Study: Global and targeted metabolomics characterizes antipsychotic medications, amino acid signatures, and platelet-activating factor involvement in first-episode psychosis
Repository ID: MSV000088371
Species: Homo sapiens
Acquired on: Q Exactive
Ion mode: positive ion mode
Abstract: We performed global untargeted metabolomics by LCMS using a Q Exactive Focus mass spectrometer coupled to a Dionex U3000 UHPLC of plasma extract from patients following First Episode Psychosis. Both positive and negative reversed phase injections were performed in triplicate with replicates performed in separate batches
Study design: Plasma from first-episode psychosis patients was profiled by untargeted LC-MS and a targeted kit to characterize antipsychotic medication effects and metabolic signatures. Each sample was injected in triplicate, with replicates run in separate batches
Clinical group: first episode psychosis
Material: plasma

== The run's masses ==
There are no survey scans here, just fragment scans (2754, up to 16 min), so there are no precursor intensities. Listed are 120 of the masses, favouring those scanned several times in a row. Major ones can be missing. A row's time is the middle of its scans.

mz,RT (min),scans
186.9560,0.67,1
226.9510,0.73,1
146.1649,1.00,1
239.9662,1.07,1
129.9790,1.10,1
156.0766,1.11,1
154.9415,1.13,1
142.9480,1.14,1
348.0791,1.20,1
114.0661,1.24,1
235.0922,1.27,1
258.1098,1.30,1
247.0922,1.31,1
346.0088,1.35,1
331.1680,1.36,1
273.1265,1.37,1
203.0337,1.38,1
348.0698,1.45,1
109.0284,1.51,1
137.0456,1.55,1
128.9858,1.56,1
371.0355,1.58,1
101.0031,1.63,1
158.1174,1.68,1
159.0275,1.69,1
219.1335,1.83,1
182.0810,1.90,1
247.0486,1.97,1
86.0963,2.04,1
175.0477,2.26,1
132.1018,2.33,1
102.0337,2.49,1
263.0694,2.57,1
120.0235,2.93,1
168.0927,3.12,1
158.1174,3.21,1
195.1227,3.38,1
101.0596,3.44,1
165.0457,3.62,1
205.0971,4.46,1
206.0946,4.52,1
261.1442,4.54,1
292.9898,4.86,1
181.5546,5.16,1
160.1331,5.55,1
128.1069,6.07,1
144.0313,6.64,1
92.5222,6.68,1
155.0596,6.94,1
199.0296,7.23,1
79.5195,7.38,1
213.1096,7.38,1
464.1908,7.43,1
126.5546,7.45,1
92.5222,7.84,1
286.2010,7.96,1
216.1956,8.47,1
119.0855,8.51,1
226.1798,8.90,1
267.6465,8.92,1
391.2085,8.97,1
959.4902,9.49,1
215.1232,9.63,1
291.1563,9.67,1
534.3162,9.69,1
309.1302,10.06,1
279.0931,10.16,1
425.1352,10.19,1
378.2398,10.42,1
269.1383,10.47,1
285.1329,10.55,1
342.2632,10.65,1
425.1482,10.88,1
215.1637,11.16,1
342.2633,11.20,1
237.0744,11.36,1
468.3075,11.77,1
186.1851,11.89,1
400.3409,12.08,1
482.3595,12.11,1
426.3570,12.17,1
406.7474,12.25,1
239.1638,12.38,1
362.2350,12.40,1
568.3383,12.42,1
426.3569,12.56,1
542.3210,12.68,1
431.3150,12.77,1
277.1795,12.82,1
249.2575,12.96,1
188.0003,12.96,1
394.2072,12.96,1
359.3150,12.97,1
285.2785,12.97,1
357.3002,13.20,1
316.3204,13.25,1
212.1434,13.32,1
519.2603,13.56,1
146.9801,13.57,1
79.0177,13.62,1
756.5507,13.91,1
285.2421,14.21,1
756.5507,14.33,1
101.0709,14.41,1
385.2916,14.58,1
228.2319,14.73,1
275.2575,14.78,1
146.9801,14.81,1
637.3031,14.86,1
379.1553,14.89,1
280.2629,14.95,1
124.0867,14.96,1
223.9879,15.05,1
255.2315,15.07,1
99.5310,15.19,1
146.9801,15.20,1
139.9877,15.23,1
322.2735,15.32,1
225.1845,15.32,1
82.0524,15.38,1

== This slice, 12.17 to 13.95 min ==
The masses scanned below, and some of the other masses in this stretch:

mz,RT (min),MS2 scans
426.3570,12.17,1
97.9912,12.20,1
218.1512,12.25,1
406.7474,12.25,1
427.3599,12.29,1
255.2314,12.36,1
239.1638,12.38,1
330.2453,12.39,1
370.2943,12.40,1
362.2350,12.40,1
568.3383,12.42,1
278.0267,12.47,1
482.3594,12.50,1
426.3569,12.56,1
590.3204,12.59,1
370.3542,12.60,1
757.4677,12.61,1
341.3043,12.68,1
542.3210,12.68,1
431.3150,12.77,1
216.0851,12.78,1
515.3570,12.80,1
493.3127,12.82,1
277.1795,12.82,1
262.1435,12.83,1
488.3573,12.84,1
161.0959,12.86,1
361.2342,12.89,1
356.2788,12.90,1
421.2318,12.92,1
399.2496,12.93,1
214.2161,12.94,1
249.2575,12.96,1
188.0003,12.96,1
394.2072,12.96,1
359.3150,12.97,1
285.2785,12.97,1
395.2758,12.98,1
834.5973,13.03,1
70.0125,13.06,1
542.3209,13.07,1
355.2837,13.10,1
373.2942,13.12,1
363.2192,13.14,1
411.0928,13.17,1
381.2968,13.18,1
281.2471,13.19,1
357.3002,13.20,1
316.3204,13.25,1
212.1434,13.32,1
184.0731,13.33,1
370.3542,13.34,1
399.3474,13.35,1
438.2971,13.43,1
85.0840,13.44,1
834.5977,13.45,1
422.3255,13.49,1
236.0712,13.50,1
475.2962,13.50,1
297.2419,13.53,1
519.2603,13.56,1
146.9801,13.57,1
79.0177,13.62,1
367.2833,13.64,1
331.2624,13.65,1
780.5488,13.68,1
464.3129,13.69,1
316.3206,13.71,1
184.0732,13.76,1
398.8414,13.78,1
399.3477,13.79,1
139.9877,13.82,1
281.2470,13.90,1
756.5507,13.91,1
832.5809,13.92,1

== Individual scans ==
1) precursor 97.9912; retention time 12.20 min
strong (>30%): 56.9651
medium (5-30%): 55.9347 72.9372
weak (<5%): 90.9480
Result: Reads as inorganic or metal-containing ion. Confidence 0.80.

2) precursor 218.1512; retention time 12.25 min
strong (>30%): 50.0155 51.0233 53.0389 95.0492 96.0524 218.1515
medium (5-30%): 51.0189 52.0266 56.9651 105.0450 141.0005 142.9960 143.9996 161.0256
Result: Likely formula C12H21NO ([M+Na]+, ion C12H21NNaO+). This ion alone may not settle the call. Confidence 0.70.
Fragment ions:
50.0155: C4H2+•
51.0233: C4H3+ (loss of C8H18NNaO)
53.0389: C4H5+ (loss of C8H16NNaO)
95.0492: C6H7O+ (loss of C6H14NNa)
218.1515: C12H21NNaO+ (precursor)

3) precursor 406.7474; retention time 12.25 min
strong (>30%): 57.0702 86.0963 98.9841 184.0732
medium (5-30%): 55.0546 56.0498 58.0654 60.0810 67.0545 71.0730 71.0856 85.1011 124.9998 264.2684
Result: Fragments with one fitting formula: 86.0963 C5H12N+, 85.1011 C6H13+, 71.0856 C5H11+, 67.0545 C5H7+, 60.0810 C3H10N+, 58.0654 C3H8N+, 57.0702 C4H9+, 56.0498 C3H6N+, 55.0546 C4H7+. No formula scored well. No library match.

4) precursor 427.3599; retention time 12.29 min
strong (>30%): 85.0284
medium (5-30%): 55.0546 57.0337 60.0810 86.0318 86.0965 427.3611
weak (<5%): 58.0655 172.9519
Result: Best ion formula, uncertain: C25H48NO4+. The selected precursor is its M+1 isotope peak. Confidence 0.76.

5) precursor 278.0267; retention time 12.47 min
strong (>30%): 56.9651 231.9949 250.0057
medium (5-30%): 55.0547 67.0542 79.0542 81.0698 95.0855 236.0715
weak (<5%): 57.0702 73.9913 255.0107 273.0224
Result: Fragments with one fitting formula: 67.0542 C5H7+, 55.0547 C4H7+. No formula scored well. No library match.

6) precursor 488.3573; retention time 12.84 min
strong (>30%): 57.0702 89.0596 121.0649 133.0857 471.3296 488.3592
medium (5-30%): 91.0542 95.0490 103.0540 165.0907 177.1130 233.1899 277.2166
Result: [M+NH4]+ of C26H46O7; best candidate, uncertain: CC(C)(C)CC(C)(C)c1ccc(OCCOCCOCCOCCOCCOCCO)cc1. Confidence 0.70.
Fragment ions:
57.0702: C4H9+
91.0542: C7H7+
95.0490: C6H7O+
103.0540: C8H7+
121.0649: C8H9O+
165.0907: C10H13O2+
233.1899: C16H25O+
471.3296: C26H47O7+ (loss of NH3)
488.3592: C26H50NO7+ (precursor)
Ranked candidates for C26H46O7 [M+NH4]+:
CC(C)(C)CC(C)(C)c1ccc(OCCOCCOCCOCCOCCOCCO)cc1 (70%)
other (30%)

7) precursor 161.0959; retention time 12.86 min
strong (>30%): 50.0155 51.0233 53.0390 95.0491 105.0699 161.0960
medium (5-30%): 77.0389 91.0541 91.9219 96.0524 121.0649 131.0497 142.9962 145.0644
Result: Ion formula C11H13O+; adduct and structure open. Confidence 0.99.
Fragment ions:
50.0155: C4H2+•
51.0233: C4H3+ (loss of C7H10O)
53.0390: C4H5+ (loss of C7H8O)
77.0389: C6H5+ (loss of C5H8O)
91.0541: C7H7+ (loss of C4H6O)
95.0491: C6H7O+ (loss of C5H6)
105.0699: C8H9+ (loss of C3H4O)
121.0649: C8H9O+ (loss of C3H4)
131.0497: C9H7O+ (loss of C2H6)
145.0644: C10H9O+ (loss of CH4)
161.0960: C11H13O+ (precursor)

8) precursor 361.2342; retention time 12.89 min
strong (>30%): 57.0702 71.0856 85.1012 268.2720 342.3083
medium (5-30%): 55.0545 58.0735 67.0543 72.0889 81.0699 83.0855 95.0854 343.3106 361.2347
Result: Ion formula C20H34NaO4+; adduct and structure open. This ion alone may not settle the call. Confidence 0.97.
Fragment ions:
55.0545: C4H7+
57.0702: C4H9+
67.0543: C5H7+
71.0856: C5H11+
81.0699: C6H9+
83.0855: C6H11+
85.1012: C6H13+
95.0854: C7H11+
361.2347: C20H34NaO4+ (precursor)

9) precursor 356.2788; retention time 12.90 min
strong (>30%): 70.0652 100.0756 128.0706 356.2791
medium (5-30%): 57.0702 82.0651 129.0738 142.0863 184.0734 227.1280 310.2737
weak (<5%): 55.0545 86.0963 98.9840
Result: Ion formula C20H38NO4+; adduct and structure open. Confidence 0.99.
Fragment ions:
55.0545: C4H7+
57.0702: C4H9+
70.0652: C4H8N+
82.0651: C5H8N+
86.0963: C5H12N+
100.0756: C5H10NO+
128.0706: C6H10NO2+
142.0863: C7H12NO2+
227.1280: C12H19O4+ (loss of C8H19N)
310.2737: C19H36NO2+ (loss of CH2O2)
356.2791: C20H38NO4+ (precursor)

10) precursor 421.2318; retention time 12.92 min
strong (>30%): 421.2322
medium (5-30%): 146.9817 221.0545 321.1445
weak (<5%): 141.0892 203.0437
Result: Likely formula C18H39O7P ([M+Na]+, ion C18H39NaO7P+). Confidence 0.99.
Fragment ions:
141.0892: C6H14NaO2+
146.9817: C2H5NaO4P+
203.0437: C6H13NaO4P+
221.0545: C6H15NaO5P+
321.1445: C12H27NaO6P+ (loss of C6H12O)
421.2322: C18H39NaO7P+ (precursor)
Ranked candidates for C18H39O7P [M+Na]+:
Tri(butoxyethyl)phosphate, CCCCOCCOP(=O)(OCCOCCCC)OCCOCCCC (17%)
other (83%)

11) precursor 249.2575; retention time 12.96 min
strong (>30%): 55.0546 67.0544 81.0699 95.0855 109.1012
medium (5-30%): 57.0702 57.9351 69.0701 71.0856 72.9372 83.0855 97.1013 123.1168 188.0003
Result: Ion formula C18H33+; adduct and structure open. Confidence 1.00.
Fragment ions:
55.0546: C4H7+ (loss of C14H26)
57.0702: C4H9+ (loss of C14H24)
67.0544: C5H7+ (loss of C13H26)
69.0701: C5H9+ (loss of C13H24)
71.0856: C5H11+ (loss of C13H22)
81.0699: C6H9+ (loss of C12H24)
83.0855: C6H11+ (loss of C12H22)
95.0855: C7H11+ (loss of C11H22)
97.1013: C7H13+ (loss of C11H20)
109.1012: C8H13+ (loss of C10H20)
123.1168: C9H15+ (loss of C9H18)

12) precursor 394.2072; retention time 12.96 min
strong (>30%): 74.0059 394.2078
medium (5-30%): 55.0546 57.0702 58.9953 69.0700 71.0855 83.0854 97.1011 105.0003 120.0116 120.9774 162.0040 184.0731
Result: Likely formula C18H35NO4S2 ([M+H]+, ion C18H36NO4S2+). Confidence 0.94.
Fragment ions:
55.0546: C4H7+
57.0702: C4H9+
58.9953: C2H3S+
69.0700: C5H9+
71.0855: C5H11+
74.0059: C2H4NS+
83.0854: C6H11+
97.1011: C7H13+
105.0003: C3H5O2S+
120.0116: C3H6NO2S+
120.9774: C3H5OS2+
162.0040: C5H8NOS2+
394.2078: C18H36NO4S2+ (precursor)
Ranked candidates for C18H35NO4S2 [M+H]+:
CCCCCCCCCCCCOC(=O)CCSSCC(N)C(=O)O (in silico) (21%)
other (79%)

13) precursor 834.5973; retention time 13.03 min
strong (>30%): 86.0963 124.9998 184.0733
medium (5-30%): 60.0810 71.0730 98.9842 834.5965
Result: PC 40:6, C48H84NO8P, [M+H]+; phosphatidylcholine by its class-specific fragments.
Fragment ions:
60.0810: C3H10N+
86.0963: C5H12N+
98.9842: H4O4P+
124.9998: C2H6O4P+
184.0733: C5H15NO4P+
834.5965: C48H85NO8P+ (precursor)

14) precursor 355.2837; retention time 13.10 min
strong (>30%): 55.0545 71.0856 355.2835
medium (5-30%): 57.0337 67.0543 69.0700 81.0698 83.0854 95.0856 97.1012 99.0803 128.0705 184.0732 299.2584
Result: Ion formula C21H39O4+; adduct and structure open. Confidence 0.98.
Fragment ions:
55.0545: C4H7+
57.0337: C3H5O+
67.0543: C5H7+
69.0700: C5H9+
71.0856: C5H11+
81.0698: C6H9+
83.0854: C6H11+
95.0856: C7H11+
97.1012: C7H13+
99.0803: C6H11O+
299.2584: C18H35O3+ (loss of C3H4O)
355.2835: C21H39O4+ (precursor)

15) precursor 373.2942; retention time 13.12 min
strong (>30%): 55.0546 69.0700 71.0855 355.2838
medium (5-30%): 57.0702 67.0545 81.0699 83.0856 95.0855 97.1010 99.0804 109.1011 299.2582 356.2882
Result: Tentatively the lipid MG 18:1;O (C21H40O5, [M+H]+). Confidence 0.91.
Fragment ions:
55.0546: C4H7+
57.0702: C4H9+
67.0545: C5H7+
69.0700: C5H9+
71.0855: C5H11+
81.0699: C6H9+
83.0856: C6H11+
95.0855: C7H11+
97.1010: C7H13+
99.0804: C6H11O+
109.1011: C8H13+
299.2582: C18H35O3+ (loss of C3H6O2)
355.2838: C21H39O4+ (loss of H2O)

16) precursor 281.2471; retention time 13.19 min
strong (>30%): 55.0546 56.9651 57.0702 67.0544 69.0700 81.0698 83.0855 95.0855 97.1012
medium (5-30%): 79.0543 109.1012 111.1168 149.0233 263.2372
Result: Ion formula C18H33O2+; adduct and structure open. Confidence 1.00.
Fragment ions:
55.0546: C4H7+
57.0702: C4H9+
67.0544: C5H7+
69.0700: C5H9+
79.0543: C6H7+
81.0698: C6H9+
83.0855: C6H11+ (loss of C12H22O2)
95.0855: C7H11+ (loss of C11H22O2)
97.1012: C7H13+ (loss of C11H20O2)
109.1012: C8H13+ (loss of C10H20O2)
111.1168: C8H15+ (loss of C10H18O2)
263.2372: C18H31O+ (loss of H2O)

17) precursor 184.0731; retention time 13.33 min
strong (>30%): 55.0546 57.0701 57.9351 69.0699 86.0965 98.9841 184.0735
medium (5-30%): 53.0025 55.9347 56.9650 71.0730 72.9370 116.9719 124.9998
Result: Ion formula C5H15NO4P+; adduct and structure open. May be an in-source fragment. Confidence 0.98.
Fragment ions:
53.0025: C3HO+
55.0546: C4H7+
57.0701: C4H9+ (loss of CH6NO4P)
69.0699: C5H9+
86.0965: C5H12N+ (loss of H3PO4)
98.9841: H4O4P+ (loss of C5H11N)
124.9998: C2H6O4P+ (loss of C3H9N)
184.0735: C5H15NO4P+ (precursor)

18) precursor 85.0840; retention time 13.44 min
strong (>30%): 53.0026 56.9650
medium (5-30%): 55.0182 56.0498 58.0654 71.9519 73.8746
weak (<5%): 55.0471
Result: No formula scored well. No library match.

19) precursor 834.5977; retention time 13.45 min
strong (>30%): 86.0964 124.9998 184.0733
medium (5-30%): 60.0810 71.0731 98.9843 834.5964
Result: Level 3: PC 40:6 | C48H84NO8P | [M+H]+.
Fragment ions:
60.0810: C3H10N+
86.0964: C5H12N+
98.9843: H4O4P+
124.9998: C2H6O4P+
184.0733: C5H15NO4P+
834.5964: C48H85NO8P+ (precursor)

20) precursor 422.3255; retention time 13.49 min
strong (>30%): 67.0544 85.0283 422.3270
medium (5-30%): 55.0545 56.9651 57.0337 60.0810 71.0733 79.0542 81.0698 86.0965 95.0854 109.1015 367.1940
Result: Ion formula C25H44NO4+; adduct and structure open. Confidence 1.00. Class: Fatty Acyls.
Fragment ions:
55.0545: C4H7+
57.0337: C3H5O+
60.0810: C3H10N+
67.0544: C5H7+
79.0542: C6H7+
81.0698: C6H9+
85.0283: C4H5O2+
86.0965: C5H12N+
95.0854: C7H11+
109.1015: C8H13+
422.3270: C25H44NO4+ (precursor)

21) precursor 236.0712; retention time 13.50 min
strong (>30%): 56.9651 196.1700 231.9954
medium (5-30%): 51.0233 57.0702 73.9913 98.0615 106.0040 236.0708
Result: Probably not a sample metabolite as such: calcium adduct ion, CaC12H15NNa+. Confidence 0.55.

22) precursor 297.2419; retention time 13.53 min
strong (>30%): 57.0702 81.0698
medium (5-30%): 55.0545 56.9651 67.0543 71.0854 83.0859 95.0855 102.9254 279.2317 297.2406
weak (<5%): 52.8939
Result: Ion formula C18H33O3+; adduct and structure open. Confidence 0.99.
Fragment ions:
55.0545: C4H7+
57.0702: C4H9+
67.0543: C5H7+
71.0854: C5H11+
81.0698: C6H9+
83.0859: C6H11+
95.0855: C7H11+
279.2317: C18H31O2+ (loss of H2O)
297.2406: C18H33O3+ (precursor)

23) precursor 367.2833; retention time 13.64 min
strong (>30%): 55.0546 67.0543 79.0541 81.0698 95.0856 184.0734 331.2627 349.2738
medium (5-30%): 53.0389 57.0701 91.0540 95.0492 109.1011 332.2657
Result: Precursor ion composition C22H39O4+; no structure assigned.
Fragment ions:
53.0389: C4H5+
55.0546: C4H7+
57.0701: C4H9+
67.0543: C5H7+
79.0541: C6H7+
81.0698: C6H9+
91.0540: C7H7+
95.0492: C6H7O+
95.0856: C7H11+
109.1011: C8H13+
331.2627: C22H35O2+ (loss of 2 H2O)
349.2738: C22H37O3+ (loss of H2O)

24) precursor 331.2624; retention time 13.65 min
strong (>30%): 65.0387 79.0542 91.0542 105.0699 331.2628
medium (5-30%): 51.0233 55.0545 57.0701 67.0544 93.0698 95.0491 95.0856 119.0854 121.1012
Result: Ion formula C22H35O2+; adduct and structure open. Confidence 1.00.
Fragment ions:
51.0233: C4H3+
55.0545: C4H7+
57.0701: C4H9+
65.0387: C5H5+
67.0544: C5H7+
79.0542: C6H7+
91.0542: C7H7+
93.0698: C7H9+
95.0491: C6H7O+
95.0856: C7H11+
105.0699: C8H9+
119.0854: C9H11+
121.1012: C9H13+
331.2628: C22H35O2+ (precursor)

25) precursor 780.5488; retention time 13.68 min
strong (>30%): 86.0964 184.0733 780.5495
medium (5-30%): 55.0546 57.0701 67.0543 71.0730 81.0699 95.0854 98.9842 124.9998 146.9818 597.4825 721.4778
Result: [M+Na]+ of PC 34:2, C42H80NO8P. This ion alone may not settle the call. Confidence 0.92.
Fragment ions:
55.0546: C4H7+
57.0701: C4H9+
67.0543: C5H7+
81.0699: C6H9+
86.0964: C5H12N+
95.0854: C7H11+
146.9818: C2H5NaO4P+
721.4778: C39H71NaO8P+ (loss of C3H9N)
780.5495: C42H80NNaO8P+ (precursor)

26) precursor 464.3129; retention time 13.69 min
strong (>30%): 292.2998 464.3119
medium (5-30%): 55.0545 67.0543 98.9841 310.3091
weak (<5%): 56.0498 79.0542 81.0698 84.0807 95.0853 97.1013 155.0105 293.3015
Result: Level 3: C23H46NO6P | [M+H]+ | LPE O-18:2 or isomer.
Fragment ions:
79.0542: C6H7+
81.0698: C6H9+
84.0807: C5H10N+
95.0853: C7H11+
97.1013: C7H13+
98.9841: H4O4P+
155.0105: C3H8O5P+
292.2998: C20H38N+ (loss of C3H9O6P)
310.3091: C20H40NO+ (loss of C3H7O5P)
464.3119: C23H47NO6P+ (precursor)

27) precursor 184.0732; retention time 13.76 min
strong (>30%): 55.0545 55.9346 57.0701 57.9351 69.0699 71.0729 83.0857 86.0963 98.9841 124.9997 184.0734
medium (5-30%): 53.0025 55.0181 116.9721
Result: Ion formula C5H15NO4P+; adduct and structure open. May be an in-source fragment. Confidence 0.98.
Fragment ions:
53.0025: C3HO+
55.0181: C3H3O+
55.0545: C4H7+
57.0701: C4H9+ (loss of CH6NO4P)
69.0699: C5H9+
86.0963: C5H12N+ (loss of H3PO4)
98.9841: H4O4P+ (loss of C5H11N)
124.9997: C2H6O4P+ (loss of C3H9N)
184.0734: C5H15NO4P+ (precursor)

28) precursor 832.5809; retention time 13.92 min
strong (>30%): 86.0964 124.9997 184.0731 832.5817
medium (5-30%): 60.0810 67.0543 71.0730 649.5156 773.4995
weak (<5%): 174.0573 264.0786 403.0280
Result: Lipid: PC 40:7 (C48H82NO8P, [M+H]+).
Fragment ions:
60.0810: C3H10N+
67.0543: C5H7+
86.0964: C5H12N+
124.9997: C2H6O4P+
184.0731: C5H15NO4P+
264.0786: C13H15NO3P+
649.5156: C36H74O7P+ (loss of C12H9NO)
832.5817: C48H83NO8P+ (precursor)

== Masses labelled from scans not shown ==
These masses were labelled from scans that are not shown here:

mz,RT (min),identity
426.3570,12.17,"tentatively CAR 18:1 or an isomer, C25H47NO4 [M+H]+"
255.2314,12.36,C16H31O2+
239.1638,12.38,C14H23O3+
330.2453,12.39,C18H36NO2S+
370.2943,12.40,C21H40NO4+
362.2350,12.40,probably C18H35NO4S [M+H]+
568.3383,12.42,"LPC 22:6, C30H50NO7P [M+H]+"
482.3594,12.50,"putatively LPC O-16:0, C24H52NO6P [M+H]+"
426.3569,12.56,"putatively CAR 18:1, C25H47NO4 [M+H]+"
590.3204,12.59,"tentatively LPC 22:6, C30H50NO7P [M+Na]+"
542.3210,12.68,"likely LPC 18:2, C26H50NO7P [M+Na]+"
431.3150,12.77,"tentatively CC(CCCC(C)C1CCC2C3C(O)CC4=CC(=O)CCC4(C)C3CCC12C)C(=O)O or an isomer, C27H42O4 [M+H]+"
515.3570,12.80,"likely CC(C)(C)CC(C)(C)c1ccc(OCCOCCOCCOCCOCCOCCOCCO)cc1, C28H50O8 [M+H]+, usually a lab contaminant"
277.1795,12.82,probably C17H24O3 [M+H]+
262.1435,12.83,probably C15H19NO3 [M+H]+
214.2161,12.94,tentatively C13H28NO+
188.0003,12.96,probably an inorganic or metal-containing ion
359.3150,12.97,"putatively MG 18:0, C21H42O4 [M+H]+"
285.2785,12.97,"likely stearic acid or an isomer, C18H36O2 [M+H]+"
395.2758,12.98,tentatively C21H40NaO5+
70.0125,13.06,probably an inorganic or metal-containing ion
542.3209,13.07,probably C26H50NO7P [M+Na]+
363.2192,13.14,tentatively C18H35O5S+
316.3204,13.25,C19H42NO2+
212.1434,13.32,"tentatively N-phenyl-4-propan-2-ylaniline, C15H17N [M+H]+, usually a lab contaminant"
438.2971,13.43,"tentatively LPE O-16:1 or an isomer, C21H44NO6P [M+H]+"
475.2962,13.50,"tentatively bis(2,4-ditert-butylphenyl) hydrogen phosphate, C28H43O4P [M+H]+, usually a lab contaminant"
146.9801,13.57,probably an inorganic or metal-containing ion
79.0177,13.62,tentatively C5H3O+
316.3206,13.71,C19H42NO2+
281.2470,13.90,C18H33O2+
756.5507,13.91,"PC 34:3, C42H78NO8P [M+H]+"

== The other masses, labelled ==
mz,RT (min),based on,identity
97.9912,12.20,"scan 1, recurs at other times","probably an inorganic or metal-containing ion (perhaps background, or a peak's tail)"
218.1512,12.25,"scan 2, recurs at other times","probably C12H21NO [M+Na]+ (perhaps background, or a peak's tail)"
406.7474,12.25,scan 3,unknown
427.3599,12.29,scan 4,perhaps an isotope peak of C25H48NO4+
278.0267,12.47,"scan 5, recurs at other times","unknown (perhaps background, or a peak's tail)"
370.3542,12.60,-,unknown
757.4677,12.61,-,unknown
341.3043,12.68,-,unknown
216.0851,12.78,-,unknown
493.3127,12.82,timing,"probably [M+Na]+ of the molecule that gives 488.3573 (C26H46O7), usually a lab contaminant"
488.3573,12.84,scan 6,"tentatively CC(C)(C)CC(C)(C)c1ccc(OCCOCCOCCOCCOCCOCCO)cc1, C26H46O7 [M+NH4]+, usually a lab contaminant"
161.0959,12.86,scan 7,C11H13O+
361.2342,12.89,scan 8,probably C20H34NaO4+
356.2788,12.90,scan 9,C20H38NO4+
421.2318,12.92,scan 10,probably C18H39O7P [M+Na]+
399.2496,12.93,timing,probably [M+H]+ of the molecule that gives 421.2318 (C18H39O7P)
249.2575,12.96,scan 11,C18H33+
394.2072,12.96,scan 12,probably C18H35NO4S2 [M+H]+
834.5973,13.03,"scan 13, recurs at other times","PC 40:6, C48H84NO8P [M+H]+ (perhaps background, or a peak's tail)"
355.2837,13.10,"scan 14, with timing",probably [M+H-H2O]+ of the molecule that gives 373.2942 (tentatively MG 18:1;O)
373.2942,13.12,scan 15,"tentatively MG 18:1;O, C21H40O5 [M+H]+"
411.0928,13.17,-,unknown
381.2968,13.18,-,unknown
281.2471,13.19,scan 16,C18H33O2+
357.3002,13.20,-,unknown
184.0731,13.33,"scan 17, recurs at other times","C5H15NO4P+ (perhaps background, or a peak's tail)"
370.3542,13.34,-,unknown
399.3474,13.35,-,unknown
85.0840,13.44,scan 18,unknown
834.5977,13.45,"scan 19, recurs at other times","PC 40:6, C48H84NO8P [M+H]+ (perhaps background, or a peak's tail)"
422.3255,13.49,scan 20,C25H44NO4+
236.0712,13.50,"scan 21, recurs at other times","probably a calcium adduct ion (perhaps background, or a peak's tail)"
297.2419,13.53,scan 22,C18H33O3+
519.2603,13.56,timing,"probably [M+2Na-H]+ of the molecule that gives 475.2962 (C28H43O4P), usually a lab contaminant"
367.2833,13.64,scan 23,C22H39O4+
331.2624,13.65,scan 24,C22H35O2+
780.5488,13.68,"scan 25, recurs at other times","likely PC 34:2, C42H80NO8P [M+Na]+ (perhaps background, or a peak's tail)"
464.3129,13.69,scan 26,"tentatively LPE O-18:2 or an isomer, C23H46NO6P [M+H]+"
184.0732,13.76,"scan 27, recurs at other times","C5H15NO4P+ (perhaps background, or a peak's tail)"
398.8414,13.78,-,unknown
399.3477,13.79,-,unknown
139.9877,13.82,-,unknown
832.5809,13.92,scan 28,"PC 40:7, C48H82NO8P [M+H]+"

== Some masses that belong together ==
- At 12.84 min, 2 masses probably come from one molecule, tentatively CC(C)(C)CC(C)(C)c1ccc(OCCOCCOCCOCCOCCOCCO)cc1 (C26H46O7), usually a lab contaminant: 488.3573 [M+NH4]+ and 493.3127 [M+Na]+.
- At 12.92 min, 2 masses probably come from one molecule, C18H39O7P: 421.2318 [M+Na]+ and 399.2496 [M+H]+.
- At 13.12 min, 2 masses probably come from one molecule, tentatively MG 18:1;O (C21H40O5): 373.2942 [M+H]+ and 355.2837 [M+H-H2O]+.
- At 13.50 min, 2 masses probably come from one molecule, tentatively bis(2,4-ditert-butylphenyl) hydrogen phosphate (C28H43O4P), usually a lab contaminant: 475.2962 [M+H]+ and 519.2603 [M+2Na-H]+.